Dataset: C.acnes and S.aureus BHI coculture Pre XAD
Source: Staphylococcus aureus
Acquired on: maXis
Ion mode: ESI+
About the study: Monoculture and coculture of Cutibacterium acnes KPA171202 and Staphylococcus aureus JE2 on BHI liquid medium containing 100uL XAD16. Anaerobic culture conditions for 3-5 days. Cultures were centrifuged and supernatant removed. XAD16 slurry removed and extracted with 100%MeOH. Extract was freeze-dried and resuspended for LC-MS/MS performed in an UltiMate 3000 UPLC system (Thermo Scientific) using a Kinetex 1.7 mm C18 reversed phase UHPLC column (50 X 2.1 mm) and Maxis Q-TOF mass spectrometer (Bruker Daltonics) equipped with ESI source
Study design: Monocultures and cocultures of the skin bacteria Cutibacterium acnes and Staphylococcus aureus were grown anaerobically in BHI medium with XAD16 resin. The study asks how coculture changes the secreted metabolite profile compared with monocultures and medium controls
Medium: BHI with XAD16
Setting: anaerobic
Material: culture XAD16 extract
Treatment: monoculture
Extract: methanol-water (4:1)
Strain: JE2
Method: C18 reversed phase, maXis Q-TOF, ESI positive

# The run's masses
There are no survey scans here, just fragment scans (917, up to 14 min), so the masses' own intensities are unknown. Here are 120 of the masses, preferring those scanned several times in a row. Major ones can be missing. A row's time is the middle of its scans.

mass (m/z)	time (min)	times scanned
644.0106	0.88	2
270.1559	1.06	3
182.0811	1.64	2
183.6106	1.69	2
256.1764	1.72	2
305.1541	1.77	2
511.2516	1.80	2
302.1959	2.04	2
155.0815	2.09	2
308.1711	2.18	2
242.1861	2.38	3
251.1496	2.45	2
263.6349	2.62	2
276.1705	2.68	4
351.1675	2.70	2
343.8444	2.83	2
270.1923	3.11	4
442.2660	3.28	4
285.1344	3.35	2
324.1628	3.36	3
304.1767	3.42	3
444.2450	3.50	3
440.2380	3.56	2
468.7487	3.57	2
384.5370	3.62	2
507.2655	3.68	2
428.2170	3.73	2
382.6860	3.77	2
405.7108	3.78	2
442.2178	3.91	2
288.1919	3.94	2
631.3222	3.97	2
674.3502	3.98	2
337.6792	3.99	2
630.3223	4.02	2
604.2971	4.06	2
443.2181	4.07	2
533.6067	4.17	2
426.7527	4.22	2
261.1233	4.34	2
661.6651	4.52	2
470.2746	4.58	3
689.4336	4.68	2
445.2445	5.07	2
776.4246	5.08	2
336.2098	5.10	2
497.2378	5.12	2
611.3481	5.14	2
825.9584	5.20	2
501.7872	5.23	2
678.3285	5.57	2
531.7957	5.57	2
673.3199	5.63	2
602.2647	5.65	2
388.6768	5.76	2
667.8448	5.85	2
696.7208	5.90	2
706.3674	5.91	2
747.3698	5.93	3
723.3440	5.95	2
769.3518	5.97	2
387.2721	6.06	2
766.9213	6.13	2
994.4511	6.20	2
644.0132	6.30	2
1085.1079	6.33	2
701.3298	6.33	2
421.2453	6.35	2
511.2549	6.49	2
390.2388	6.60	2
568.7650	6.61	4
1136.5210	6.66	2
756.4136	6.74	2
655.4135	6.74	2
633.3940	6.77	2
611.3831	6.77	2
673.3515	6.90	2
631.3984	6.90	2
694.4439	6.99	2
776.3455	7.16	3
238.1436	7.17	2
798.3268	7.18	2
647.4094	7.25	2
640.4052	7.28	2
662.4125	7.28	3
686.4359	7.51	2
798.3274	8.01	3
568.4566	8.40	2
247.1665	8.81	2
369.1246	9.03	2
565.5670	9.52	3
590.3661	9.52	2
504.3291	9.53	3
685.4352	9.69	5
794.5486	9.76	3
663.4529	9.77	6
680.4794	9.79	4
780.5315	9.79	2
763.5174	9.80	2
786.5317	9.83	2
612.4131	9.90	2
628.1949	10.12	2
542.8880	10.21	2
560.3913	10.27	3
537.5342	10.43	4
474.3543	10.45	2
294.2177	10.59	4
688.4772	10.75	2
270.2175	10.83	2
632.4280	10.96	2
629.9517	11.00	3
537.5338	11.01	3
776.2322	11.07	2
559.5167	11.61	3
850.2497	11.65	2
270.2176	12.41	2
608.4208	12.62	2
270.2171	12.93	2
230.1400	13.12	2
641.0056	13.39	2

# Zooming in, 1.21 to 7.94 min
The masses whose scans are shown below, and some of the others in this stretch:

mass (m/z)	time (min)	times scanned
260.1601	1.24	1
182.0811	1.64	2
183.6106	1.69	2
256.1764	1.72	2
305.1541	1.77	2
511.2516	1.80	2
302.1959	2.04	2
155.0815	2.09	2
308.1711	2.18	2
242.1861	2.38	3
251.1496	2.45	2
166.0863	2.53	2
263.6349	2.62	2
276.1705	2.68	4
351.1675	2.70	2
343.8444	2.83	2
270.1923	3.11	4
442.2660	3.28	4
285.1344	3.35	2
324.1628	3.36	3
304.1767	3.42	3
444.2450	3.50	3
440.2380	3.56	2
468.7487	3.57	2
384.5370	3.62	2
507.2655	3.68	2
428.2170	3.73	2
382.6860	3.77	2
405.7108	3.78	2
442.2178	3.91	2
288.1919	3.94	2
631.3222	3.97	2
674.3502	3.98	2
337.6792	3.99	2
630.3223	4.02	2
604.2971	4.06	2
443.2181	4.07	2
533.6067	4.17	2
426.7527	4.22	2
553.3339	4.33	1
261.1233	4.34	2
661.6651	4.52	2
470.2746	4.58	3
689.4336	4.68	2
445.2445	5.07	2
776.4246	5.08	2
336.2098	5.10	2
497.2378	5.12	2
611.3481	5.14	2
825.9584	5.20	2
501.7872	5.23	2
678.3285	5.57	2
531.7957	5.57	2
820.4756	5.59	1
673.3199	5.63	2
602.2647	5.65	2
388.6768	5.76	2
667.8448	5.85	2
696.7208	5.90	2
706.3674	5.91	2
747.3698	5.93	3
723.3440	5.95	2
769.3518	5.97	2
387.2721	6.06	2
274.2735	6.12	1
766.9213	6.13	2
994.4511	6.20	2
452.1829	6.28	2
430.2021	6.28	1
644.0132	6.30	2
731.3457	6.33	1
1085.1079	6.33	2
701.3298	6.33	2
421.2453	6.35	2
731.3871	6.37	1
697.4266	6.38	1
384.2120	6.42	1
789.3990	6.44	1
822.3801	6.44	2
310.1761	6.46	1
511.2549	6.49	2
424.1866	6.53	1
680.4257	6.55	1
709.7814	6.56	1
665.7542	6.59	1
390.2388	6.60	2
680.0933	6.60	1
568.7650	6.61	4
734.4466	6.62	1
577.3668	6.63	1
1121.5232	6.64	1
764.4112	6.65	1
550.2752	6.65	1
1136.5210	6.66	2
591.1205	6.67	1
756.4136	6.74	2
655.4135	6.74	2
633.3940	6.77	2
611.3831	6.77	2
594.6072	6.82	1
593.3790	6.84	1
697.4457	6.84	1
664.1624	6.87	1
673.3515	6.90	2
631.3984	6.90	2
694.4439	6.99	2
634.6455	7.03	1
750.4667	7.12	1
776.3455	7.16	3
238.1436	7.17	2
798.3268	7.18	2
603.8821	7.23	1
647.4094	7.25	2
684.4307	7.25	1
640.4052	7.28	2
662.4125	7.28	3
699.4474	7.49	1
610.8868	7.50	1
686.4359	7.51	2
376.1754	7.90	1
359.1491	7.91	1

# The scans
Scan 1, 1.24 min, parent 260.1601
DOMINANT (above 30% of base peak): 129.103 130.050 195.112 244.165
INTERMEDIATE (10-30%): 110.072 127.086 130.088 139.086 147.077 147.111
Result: C11H22N3O4+; most likely C11H21N3O4 as [M+H]+. No structure assigned. Confidence 0.93. Class: Carboxylic acids and derivatives.
Assigned peaks:
- 110.072 C5H8N3+ (C6H14O4 lost)
- 127.086 C6H11N2O+ (C5H11NO3 lost)
- 129.103 C6H13N2O+ (C5H9NO3 lost)
- 130.050 C5H8NO3+ (C6H14N2O lost)
- 139.086 C7H11N2O+ (C4H11NO3 lost)
- 147.077 C5H11N2O3+ (C6H11NO lost)
- 195.112 C10H15N2O2+

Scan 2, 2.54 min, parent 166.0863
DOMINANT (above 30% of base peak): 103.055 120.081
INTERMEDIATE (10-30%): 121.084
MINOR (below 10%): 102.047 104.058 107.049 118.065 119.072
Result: Ion formula C9H12NO2+; adduct and structure open. Confidence 1.00. Class: Carboxylic acids and derivatives.
Assigned peaks:
- 103.055 C8H7+ (CH5NO2 lost)
- 120.081 C8H10N+ (CH2O2 lost)

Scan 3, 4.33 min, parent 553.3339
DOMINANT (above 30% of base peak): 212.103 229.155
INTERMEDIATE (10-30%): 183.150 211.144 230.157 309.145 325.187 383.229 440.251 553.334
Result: C26H45N6O7+; most likely C26H44N6O7 as [M+H]+. No structure assigned. Confidence 0.99.
Assigned peaks:
- 183.150 C10H19N2O+
- 211.144 C11H19N2O2+
- 212.103 C9H14N3O3+
- 229.155 C11H21N2O3+
- 309.145 C15H21N2O5+
- 325.187 C15H25N4O4+
- 383.229 C18H31N4O5+ (C8H14N2O2 lost)
- 440.251 C20H34N5O6+ (C6H11NO lost)
- 553.334 precursor

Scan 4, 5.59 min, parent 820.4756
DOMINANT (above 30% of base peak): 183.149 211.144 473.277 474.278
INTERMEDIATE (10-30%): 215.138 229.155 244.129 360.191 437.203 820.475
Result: Unassigned.

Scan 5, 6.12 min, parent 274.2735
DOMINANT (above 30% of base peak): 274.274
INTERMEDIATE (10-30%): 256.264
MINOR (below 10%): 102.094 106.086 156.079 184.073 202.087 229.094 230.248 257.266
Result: Ion formula C16H36NO2+; adduct and structure open. Confidence 1.00. Class: Fatty Acyls.
Assigned peaks:
- 230.248 C14H32NO+ (C2H4O lost)
- 256.264 C16H34NO+ (H2O lost)
- 274.274 precursor

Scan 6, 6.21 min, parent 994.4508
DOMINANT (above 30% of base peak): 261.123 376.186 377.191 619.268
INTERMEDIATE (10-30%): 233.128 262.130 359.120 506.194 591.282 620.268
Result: Ion formula probably C47H64N9O15+. Confidence 0.61.
Assigned peaks:
- 233.128 C11H15N5O+•
- 261.123 C14H17N2O3+

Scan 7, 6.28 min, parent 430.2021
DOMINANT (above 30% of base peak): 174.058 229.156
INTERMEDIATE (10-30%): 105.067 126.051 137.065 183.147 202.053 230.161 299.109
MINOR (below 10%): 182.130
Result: Ion formula probably C19H32N3O6S+. Confidence 0.68. Class: Carboxylic acids and derivatives. This scan alone may not settle the call.
Assigned peaks:
- 105.067 C3H9N2O2+
- 174.058 C7H12NO2S+
- 202.053 C8H12NO3S+
- 299.109 C16H17N3OS+•

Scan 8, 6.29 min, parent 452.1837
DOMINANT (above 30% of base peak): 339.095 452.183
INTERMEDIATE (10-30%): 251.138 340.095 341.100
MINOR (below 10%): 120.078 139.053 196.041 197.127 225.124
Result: Ion formula C19H31N3NaO6S+; adduct and structure open. This scan alone may not settle the call. Some main peaks are unassigned, so the spectrum may be mixed.

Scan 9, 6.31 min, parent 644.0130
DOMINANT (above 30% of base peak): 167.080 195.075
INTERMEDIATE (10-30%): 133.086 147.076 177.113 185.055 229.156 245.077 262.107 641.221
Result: Low-mass fragments fit 147.076 C5H11N2O3+, 133.086 C6H13O3+.

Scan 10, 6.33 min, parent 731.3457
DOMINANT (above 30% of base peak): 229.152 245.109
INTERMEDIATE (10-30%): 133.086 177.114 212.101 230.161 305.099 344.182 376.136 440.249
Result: Formula only (level 4): C38H44F2N8O5, [M+H]+.
Assigned peaks:
- 230.161 C9H20N5O2+

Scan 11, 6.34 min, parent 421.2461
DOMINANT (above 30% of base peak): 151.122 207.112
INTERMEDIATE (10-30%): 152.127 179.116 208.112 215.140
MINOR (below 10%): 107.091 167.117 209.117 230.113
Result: C21H33N4O5+; most likely C21H32N4O5 as [M+H]+. No structure assigned. Confidence 0.81. Class: Carboxylic acids and derivatives.
Assigned peaks:
- 151.122 C9H15N2+
- 207.112 C11H15N2O2+
- 208.112 C15H14N+
- 215.140 C10H19N2O3+

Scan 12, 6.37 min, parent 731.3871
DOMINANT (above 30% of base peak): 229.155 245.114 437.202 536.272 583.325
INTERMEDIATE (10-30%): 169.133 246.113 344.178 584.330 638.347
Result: No annotation.

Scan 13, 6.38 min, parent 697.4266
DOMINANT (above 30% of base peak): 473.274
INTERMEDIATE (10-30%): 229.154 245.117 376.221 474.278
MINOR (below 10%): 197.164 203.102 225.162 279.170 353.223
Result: C37H57N6O7+; most likely C37H56N6O7 as [M+H]+. No structure assigned. Confidence 0.83. Class: Polypeptides. This scan alone may not settle the call.
Assigned peaks:
- 203.102 C8H15N2O4+
- 245.117 C15H17O3+
- 279.170 C15H23N2O3+
- 353.223 C22H29N2O2+
- 473.274 C20H37N6O7+

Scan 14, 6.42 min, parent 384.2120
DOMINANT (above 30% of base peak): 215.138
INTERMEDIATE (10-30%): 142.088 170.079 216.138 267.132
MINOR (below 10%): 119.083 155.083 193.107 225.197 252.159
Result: Ion formula C18H30N3O6+; adduct and structure open. This scan alone may not settle the call.

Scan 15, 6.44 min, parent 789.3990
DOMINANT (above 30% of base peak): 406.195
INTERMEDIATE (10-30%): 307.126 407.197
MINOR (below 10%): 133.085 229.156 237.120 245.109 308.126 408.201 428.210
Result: Ion formula probably C36H58N6NaO12+. Confidence 0.51.

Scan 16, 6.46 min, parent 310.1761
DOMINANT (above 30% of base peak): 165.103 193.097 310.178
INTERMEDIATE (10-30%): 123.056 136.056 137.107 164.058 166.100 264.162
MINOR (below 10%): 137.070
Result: C15H24N3O4+; most likely C15H23N3O4 as [M+H]+. No structure assigned. Confidence 0.82. Class: Carboxylic acids and derivatives.
Assigned peaks:
- 123.056 C6H7N2O+ (C9H17NO3 lost)
- 137.070 C7H9N2O+ (C8H15NO3 lost)
- 137.107 C8H13N2+ (C7H11NO4 lost)
- 164.058 C8H8N2O2+•
- 165.103 C9H13N2O+ (C6H11NO3 lost)
- 193.097 C10H13N2O2+ (C5H11NO2 lost)
- 310.178 precursor

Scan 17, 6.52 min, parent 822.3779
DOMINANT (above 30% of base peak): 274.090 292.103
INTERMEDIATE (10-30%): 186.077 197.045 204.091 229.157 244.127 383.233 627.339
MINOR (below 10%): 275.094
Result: No confident match or formula.

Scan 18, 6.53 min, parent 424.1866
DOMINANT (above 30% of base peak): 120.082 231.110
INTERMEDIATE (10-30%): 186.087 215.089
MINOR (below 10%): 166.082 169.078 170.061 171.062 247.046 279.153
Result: C23H26N3O5+; most likely C23H25N3O5 as [M+H]+. No structure assigned.

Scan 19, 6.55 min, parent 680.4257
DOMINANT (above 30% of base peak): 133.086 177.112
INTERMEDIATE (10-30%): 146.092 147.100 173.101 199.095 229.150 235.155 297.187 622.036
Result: Low-mass fragments fit 146.092 C5H12N3O2+.

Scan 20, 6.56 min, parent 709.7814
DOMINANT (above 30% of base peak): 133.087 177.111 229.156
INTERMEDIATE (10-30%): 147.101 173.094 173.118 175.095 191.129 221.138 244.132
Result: Low-mass fragments fit 133.087 C6H13O3+.

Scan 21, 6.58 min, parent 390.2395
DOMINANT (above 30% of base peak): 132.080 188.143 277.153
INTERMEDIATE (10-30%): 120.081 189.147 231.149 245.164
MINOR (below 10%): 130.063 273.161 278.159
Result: Ion formula probably C21H32N3O4+. Confidence 0.78.
Assigned peaks:
- 120.081 C8H10N+
- 132.080 C9H10N+
- 188.143 C13H18N+
- 231.149 C14H19N2O+ (C7H13NO3 lost)
- 273.161 C16H21N2O2+ (C5H11NO2 lost)

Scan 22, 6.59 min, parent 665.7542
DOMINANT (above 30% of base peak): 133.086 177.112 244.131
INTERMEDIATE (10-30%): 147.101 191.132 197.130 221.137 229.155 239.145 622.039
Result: Low-mass fragments fit 133.086 C6H13O3+.

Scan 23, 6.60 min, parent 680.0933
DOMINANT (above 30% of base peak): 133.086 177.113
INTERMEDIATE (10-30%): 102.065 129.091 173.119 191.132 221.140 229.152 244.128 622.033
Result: Low-mass fragments fit 129.091 C7H13O2+.

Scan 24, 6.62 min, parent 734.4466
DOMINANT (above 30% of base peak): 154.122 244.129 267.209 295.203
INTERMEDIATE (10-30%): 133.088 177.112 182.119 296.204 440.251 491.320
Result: C36H60N7O9+; most likely C36H59N7O9 as [M+H]+. No structure assigned. Confidence 0.76.
Assigned peaks:
- 154.122 C9H16NO+
- 244.129 C10H18N3O4+
- 295.203 C16H27N2O3+
- 440.251 C20H34N5O6+

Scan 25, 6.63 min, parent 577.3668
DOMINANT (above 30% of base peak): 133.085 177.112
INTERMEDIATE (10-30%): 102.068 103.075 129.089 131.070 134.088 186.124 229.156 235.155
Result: Not annotated.

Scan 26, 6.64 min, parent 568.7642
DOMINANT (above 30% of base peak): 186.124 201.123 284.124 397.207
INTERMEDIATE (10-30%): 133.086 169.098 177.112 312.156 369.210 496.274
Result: Low-mass fragments fit 133.086 C6H13O3+.

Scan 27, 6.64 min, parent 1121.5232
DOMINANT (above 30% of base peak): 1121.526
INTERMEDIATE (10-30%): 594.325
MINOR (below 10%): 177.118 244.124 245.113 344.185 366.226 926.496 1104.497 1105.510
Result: Neutral losses: NH3 to 1104.497.

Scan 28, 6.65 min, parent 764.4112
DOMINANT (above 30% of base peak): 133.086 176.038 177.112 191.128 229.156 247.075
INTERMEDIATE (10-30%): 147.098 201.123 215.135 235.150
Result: Low-mass fragments fit 133.086 C6H13O3+.

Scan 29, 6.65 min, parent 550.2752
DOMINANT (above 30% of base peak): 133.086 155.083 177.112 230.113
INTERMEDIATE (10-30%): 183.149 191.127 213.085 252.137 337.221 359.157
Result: Low-mass fragments fit 133.086 C6H13O3+.

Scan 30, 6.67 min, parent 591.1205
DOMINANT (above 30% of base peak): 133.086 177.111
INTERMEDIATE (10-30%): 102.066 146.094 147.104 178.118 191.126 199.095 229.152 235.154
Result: Low-mass fragments fit 102.066 C3H8N3O+.

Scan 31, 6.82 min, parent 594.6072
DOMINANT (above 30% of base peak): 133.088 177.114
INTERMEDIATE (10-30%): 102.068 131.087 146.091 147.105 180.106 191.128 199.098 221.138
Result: Unknown.

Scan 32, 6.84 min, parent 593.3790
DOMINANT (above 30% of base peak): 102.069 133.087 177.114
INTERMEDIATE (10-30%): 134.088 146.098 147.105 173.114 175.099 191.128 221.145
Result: Low-mass fragments fit 133.087 C6H13O3+.

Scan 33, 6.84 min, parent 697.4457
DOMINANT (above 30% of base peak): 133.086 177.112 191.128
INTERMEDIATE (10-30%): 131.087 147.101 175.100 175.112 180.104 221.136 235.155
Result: Low-mass fragments fit 133.086 C6H13O3+.

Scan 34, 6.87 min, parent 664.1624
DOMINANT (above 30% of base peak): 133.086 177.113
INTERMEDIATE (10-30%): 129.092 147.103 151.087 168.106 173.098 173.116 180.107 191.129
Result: Low-mass fragments fit 151.087 C8H11N2O+, 133.086 C6H13O3+, 129.092 C7H13O2+.

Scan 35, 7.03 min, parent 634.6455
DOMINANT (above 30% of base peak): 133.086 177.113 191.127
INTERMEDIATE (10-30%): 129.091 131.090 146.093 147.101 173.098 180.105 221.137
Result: Low-mass fragments fit 129.091 C7H13O2+.

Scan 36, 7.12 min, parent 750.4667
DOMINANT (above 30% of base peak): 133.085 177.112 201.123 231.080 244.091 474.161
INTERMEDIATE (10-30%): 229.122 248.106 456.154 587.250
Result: No confident match or formula.

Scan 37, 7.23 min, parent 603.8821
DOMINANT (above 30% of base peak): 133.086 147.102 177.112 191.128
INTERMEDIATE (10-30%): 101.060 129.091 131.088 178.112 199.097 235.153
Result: Low-mass fragments fit 147.102 C7H15O3+, 129.091 C7H13O2+, 101.060 C5H9O2+.

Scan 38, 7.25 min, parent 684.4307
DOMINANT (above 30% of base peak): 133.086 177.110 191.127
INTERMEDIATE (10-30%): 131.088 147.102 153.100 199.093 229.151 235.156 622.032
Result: Low-mass fragments fit 147.102 C7H15O3+, 133.086 C6H13O3+.

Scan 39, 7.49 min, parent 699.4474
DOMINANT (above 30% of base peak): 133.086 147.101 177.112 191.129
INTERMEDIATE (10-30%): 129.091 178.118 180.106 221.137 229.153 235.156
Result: Low-mass fragments fit 133.086 C6H13O3+.

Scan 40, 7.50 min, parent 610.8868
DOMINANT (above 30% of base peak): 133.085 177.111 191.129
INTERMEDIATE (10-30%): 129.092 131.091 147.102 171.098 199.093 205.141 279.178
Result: Low-mass fragments fit 147.102 C7H15O3+.

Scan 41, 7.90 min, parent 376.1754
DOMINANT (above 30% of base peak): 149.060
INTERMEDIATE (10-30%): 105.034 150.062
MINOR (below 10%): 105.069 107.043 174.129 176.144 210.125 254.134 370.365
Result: [M+NH4]+ of C20H22O6: Triethylene glycol dibenzoate, O=C(OCCOCCOCCOC(=O)c1ccccc1)c1ccccc1. Confidence 0.97.
Structure candidates for C20H22O6 [M+NH4]+, most likely first:
- 97% Triethylene glycol dibenzoate, O=C(OCCOCCOCCOC(=O)c1ccccc1)c1ccccc1
- 3% other
Assigned peaks:
- 105.034 C7H5O+ benzoyl
- 149.060 C9H9O2+
- 176.144 C12H18N+

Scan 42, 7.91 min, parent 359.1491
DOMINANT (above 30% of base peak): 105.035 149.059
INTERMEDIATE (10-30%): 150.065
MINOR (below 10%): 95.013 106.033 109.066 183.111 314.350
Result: Elutes with scan 41, and the two masses fit one molecule, C20H22O6, as [M+NH4]+ there and [M+H]+ here. [M+H]+ of C20H22O6; best candidate, uncertain: Triethylene glycol dibenzoate, O=C(OCCOCCOCCOC(=O)c1ccccc1)c1ccccc1. Another ion of the same compound would help confirm this. Confidence 0.53.
Assigned peaks:
- 95.013 C5H3O2+
- 149.059 C9H9O2+

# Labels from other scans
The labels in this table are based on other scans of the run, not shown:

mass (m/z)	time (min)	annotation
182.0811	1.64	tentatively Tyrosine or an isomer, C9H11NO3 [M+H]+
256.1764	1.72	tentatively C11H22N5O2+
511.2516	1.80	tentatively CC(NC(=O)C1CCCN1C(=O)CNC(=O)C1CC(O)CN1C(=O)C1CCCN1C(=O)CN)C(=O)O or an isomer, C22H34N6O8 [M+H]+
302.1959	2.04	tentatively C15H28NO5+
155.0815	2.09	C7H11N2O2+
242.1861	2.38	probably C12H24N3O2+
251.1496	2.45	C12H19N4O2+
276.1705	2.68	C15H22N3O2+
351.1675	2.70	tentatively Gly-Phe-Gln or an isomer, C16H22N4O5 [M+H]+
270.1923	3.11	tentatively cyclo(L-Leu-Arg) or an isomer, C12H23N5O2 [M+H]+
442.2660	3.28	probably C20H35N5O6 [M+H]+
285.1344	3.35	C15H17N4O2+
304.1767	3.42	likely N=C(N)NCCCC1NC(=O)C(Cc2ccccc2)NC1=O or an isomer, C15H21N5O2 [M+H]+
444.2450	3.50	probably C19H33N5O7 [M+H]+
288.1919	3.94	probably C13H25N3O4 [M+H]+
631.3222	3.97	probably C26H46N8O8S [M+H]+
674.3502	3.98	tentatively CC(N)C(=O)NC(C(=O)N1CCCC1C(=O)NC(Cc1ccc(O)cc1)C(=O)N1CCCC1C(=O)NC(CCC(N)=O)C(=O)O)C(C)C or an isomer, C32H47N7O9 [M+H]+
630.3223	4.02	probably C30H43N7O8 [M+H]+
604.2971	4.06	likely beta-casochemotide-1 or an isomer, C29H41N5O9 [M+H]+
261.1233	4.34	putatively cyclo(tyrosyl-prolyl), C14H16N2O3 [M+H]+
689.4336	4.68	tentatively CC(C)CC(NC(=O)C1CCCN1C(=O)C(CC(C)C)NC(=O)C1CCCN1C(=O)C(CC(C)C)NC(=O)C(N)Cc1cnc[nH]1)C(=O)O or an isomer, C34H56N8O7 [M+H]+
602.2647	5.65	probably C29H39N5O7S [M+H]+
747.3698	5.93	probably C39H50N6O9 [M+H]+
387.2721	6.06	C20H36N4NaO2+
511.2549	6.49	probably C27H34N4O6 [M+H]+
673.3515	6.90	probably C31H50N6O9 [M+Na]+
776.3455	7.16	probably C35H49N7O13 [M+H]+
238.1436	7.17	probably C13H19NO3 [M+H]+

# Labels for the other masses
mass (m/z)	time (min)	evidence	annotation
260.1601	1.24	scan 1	probably C11H21N3O4 [M+H]+
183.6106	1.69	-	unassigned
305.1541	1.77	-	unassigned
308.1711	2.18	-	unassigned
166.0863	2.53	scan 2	C9H12NO2+
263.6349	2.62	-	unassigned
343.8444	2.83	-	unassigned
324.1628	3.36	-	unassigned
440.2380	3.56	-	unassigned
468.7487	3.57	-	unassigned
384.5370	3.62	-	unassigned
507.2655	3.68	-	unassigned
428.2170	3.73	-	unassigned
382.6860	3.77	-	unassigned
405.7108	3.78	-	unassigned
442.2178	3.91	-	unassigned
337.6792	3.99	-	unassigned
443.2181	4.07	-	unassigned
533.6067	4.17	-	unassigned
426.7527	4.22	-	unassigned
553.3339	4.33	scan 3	probably C26H44N6O7 [M+H]+
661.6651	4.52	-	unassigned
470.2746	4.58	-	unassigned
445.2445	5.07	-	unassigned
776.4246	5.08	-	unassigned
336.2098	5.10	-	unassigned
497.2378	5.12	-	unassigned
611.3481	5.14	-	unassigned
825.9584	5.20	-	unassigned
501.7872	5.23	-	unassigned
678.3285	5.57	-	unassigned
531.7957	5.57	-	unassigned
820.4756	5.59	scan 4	unassigned
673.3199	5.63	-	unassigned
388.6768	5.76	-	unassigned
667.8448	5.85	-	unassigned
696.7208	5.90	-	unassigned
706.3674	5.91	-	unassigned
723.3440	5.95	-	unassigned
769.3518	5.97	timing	probably [M+Na]+ of the molecule that gives 747.3698 (C39H50N6O9)
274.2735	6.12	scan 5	C16H36NO2+
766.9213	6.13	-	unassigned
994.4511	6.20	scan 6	tentatively C47H64N9O15+
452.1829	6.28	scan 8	probably C19H31N3NaO6S+ (the spectrum may be mixed)
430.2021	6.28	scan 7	tentatively C19H32N3O6S+
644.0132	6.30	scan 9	unassigned
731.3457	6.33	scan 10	probably C38H44F2N8O5 [M+H]+
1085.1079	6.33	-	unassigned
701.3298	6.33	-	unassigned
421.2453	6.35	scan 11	probably C21H32N4O5 [M+H]+
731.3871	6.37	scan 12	unassigned
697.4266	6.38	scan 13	probably C37H56N6O7 [M+H]+
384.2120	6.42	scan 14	probably C18H30N3O6+
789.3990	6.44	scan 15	tentatively C36H58N6NaO12+
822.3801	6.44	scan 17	unassigned
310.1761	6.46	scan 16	probably C15H23N3O4 [M+H]+
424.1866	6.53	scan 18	probably C23H25N3O5 [M+H]+
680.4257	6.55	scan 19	unassigned
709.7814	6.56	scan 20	unassigned
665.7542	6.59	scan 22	unassigned
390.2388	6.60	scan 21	tentatively C21H32N3O4+
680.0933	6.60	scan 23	unassigned
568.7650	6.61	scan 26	unassigned
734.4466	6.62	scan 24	probably C36H59N7O9 [M+H]+
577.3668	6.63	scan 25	unassigned
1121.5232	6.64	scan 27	unassigned
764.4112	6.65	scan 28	unassigned
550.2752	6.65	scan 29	unassigned
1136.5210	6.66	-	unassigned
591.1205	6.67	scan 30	unassigned
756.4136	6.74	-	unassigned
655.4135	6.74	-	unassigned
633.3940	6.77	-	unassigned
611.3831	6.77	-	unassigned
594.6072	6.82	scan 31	unassigned
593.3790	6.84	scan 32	unassigned
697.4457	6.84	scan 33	unassigned
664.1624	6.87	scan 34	unassigned
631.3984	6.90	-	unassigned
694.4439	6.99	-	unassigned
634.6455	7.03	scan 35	unassigned
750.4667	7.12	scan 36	unassigned
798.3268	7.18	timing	probably [M+Na]+ of the molecule that gives 776.3455 (C35H49N7O13)
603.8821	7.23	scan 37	unassigned
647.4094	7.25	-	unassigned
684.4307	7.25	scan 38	unassigned
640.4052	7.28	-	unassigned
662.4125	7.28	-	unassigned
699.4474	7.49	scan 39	unassigned
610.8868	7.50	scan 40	unassigned
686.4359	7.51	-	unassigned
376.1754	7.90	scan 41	Triethylene glycol dibenzoate, C20H22O6 [M+NH4]+, usually a lab contaminant
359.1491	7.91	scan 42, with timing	probably [M+H]+ of the molecule that gives 376.1754 (Triethylene glycol dibenzoate), usually a lab contaminant

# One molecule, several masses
- At 5.93 min, 2 masses probably come from one molecule, C39H50N6O9: 747.3698 [M+H]+ and 769.3518 [M+Na]+.
- At 7.16 min, 2 masses probably come from one molecule, C35H49N7O13: 776.3455 [M+H]+ and 798.3268 [M+Na]+.
- At 7.90 min, 2 masses probably come from one molecule, Triethylene glycol dibenzoate (C20H22O6), usually a lab contaminant: 376.1754 [M+NH4]+ and 359.1491 [M+H]+.